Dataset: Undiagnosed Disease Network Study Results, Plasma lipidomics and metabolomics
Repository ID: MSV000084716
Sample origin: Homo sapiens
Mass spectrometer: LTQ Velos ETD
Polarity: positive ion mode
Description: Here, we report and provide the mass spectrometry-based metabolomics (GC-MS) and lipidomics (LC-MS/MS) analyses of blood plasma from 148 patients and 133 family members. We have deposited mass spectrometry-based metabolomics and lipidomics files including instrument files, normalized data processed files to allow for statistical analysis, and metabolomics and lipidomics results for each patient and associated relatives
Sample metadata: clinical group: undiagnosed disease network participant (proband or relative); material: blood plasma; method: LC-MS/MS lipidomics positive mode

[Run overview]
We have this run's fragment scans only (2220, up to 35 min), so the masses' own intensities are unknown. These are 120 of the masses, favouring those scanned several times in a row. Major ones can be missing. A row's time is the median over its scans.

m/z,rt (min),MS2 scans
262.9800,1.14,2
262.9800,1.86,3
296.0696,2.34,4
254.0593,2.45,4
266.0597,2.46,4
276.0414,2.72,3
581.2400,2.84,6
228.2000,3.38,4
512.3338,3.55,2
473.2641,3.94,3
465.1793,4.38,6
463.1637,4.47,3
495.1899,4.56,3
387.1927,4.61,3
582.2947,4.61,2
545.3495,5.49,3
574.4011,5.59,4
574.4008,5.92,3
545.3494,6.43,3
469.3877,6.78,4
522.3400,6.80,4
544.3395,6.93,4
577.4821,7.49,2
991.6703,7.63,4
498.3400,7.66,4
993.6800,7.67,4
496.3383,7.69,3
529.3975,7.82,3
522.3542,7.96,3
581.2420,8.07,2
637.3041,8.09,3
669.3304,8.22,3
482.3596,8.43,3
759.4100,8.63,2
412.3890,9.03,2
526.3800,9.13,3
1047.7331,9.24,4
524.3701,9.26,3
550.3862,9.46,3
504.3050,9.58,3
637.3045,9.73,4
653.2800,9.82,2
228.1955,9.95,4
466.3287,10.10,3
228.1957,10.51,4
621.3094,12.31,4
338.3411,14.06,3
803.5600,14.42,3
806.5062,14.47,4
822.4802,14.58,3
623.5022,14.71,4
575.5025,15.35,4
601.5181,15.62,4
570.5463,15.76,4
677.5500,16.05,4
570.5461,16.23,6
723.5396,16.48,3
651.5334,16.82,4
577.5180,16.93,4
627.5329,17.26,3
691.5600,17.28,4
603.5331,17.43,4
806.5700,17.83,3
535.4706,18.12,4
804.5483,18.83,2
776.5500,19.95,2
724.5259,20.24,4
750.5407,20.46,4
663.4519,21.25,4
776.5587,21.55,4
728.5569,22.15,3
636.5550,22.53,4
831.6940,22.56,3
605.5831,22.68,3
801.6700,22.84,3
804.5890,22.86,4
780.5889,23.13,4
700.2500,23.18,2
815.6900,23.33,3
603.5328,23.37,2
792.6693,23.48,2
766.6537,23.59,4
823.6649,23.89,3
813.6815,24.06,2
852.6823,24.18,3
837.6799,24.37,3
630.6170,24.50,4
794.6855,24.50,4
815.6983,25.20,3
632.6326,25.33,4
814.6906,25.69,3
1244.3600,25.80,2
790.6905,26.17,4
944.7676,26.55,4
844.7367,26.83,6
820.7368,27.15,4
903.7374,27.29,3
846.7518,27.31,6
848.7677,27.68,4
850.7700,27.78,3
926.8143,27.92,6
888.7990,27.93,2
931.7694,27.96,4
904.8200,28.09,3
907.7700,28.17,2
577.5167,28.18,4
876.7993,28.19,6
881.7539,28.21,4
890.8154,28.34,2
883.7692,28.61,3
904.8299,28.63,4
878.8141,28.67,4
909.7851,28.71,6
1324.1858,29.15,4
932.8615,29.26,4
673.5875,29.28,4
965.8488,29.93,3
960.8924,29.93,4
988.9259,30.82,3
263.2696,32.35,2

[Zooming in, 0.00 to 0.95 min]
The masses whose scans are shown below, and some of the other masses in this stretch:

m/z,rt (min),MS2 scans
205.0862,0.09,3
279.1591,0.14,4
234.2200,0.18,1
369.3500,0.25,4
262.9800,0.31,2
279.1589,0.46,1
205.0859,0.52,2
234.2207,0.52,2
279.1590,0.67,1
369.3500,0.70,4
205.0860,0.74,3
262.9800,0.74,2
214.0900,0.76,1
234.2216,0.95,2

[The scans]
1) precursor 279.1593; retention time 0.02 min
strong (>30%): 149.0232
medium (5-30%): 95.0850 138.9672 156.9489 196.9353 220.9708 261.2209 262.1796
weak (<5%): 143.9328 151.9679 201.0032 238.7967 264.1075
Likely formula C16H22O4 ([M+H]+, ion C16H23O4+). This scan alone may not settle the call. Estimated probability 0.86.
Assigned peaks: m/z 149.0232 C8H5O3+; m/z 95.0850 C7H11+

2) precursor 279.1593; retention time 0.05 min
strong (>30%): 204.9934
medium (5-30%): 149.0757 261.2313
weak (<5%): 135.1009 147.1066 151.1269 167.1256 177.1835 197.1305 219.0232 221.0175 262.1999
Tentative composition C16H23O4+. This scan alone may not settle the call. Some main peaks are unassigned, so the spectrum may be mixed.

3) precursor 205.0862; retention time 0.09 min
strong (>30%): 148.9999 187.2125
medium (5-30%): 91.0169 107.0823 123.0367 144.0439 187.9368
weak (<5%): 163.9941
Reads as inorganic or metal-containing ion. This scan alone may not settle the call. Estimated probability 0.78.

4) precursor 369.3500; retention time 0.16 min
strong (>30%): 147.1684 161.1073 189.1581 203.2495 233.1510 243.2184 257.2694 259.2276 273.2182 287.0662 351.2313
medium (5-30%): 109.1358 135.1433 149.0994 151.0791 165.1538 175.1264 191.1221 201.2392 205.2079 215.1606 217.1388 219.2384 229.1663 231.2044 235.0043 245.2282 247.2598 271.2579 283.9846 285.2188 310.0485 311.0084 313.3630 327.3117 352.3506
Tentative composition C27H45+. This scan alone may not settle the call. Some main peaks are unassigned, so the spectrum may be mixed.

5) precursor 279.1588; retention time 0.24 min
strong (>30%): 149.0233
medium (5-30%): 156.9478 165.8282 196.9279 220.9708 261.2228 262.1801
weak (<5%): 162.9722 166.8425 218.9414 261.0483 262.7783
Likely formula C16H22O4 ([M+H]+, ion C16H23O4+). This scan alone may not settle the call. Estimated probability 0.86.
Assigned peaks: m/z 149.0233 C8H5O3+

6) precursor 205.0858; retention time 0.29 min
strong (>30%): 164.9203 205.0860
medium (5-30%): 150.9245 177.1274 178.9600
Reads as inorganic or metal-containing ion. This scan alone may not settle the call. Estimated probability 0.78.

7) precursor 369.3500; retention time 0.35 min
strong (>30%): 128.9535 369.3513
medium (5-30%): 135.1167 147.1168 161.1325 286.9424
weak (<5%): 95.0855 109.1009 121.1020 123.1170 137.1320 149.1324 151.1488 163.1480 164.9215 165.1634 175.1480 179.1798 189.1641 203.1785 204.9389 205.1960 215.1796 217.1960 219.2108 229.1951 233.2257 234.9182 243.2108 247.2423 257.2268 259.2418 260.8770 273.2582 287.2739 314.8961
Tentative composition C27H45+. This scan alone may not settle the call.

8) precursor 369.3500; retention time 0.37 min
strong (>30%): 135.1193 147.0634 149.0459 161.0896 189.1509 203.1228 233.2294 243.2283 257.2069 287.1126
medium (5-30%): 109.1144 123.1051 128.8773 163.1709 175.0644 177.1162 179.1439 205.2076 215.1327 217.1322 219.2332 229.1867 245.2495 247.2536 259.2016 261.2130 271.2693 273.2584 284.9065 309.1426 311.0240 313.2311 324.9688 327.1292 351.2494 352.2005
Tentative composition C27H45+. This scan alone may not settle the call. Some main peaks are unassigned, so the spectrum may be mixed.

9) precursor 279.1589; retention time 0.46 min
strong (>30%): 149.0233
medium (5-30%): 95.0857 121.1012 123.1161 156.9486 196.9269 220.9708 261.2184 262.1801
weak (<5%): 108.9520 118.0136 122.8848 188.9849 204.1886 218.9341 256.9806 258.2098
Likely formula C16H22O4 ([M+H]+, ion C16H23O4+). Estimated probability 0.93.
Assigned peaks: m/z 149.0233 C8H5O3+; m/z 123.1161 C9H15+; m/z 121.1012 C9H13+; m/z 95.0857 C7H11+

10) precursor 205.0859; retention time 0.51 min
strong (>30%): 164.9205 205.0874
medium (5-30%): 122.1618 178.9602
Tentative composition C12H13O3+. This scan alone may not settle the call.

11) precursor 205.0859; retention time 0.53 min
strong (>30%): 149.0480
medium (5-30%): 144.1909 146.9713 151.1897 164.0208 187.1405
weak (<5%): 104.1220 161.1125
Tentative composition C12H13O3+. This scan alone may not settle the call. Some main peaks are unassigned, so the spectrum may be mixed.

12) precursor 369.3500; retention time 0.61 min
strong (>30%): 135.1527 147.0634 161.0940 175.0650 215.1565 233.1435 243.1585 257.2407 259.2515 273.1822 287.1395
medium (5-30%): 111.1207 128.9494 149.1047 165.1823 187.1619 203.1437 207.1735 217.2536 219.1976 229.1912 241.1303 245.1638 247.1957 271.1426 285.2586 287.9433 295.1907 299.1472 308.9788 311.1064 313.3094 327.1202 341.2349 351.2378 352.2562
Tentative composition C27H45+. This scan alone may not settle the call. Some main peaks are unassigned, so the spectrum may be mixed.

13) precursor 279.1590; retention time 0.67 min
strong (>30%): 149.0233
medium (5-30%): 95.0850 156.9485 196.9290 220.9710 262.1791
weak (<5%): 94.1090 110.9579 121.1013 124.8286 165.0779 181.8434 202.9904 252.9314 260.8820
Likely formula C16H22O4 ([M+H]+, ion C16H23O4+). Estimated probability 0.94.
Assigned peaks: m/z 149.0233 C8H5O3+; m/z 95.0850 C7H11+

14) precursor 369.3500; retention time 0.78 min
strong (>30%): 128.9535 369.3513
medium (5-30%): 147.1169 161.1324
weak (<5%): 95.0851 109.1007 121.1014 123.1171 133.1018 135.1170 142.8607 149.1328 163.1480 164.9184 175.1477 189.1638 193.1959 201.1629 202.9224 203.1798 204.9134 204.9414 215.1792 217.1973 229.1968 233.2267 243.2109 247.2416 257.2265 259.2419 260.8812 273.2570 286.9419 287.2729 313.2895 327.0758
Tentative composition C27H45+. This scan alone may not settle the call.

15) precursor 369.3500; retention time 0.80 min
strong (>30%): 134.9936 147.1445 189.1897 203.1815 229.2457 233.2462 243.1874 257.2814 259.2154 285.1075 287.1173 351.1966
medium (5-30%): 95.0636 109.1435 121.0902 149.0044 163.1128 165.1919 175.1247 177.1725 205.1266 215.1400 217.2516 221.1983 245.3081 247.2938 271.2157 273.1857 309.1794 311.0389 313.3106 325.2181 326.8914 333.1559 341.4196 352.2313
Tentative composition C27H45+. This scan alone may not settle the call. Some main peaks are unassigned, so the spectrum may be mixed.

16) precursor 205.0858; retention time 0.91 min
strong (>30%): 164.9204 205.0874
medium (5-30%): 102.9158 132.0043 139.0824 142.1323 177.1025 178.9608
Reads as inorganic or metal-containing ion. This scan alone may not settle the call. Estimated probability 0.78.

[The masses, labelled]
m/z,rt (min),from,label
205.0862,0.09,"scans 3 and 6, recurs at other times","probably an inorganic or metal-containing ion (perhaps background, or a peak's tail)"
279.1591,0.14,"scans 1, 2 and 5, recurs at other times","probably C16H22O4 [M+H]+ (perhaps background, or a peak's tail)"
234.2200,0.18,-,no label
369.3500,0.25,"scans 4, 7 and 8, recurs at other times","tentatively C27H45+ (the spectrum may be mixed) (perhaps background, or a peak's tail)"
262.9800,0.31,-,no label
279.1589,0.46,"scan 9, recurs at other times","probably C16H22O4 [M+H]+ (perhaps background, or a peak's tail)"
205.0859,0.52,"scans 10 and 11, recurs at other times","tentatively C12H13O3+ (perhaps background, or a peak's tail)"
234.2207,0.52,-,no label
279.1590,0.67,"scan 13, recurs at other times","probably C16H22O4 [M+H]+ (perhaps background, or a peak's tail)"
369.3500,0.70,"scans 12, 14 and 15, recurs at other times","tentatively C27H45+ (the spectrum may be mixed) (perhaps background, or a peak's tail)"
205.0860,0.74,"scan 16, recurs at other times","probably an inorganic or metal-containing ion (perhaps background, or a peak's tail)"
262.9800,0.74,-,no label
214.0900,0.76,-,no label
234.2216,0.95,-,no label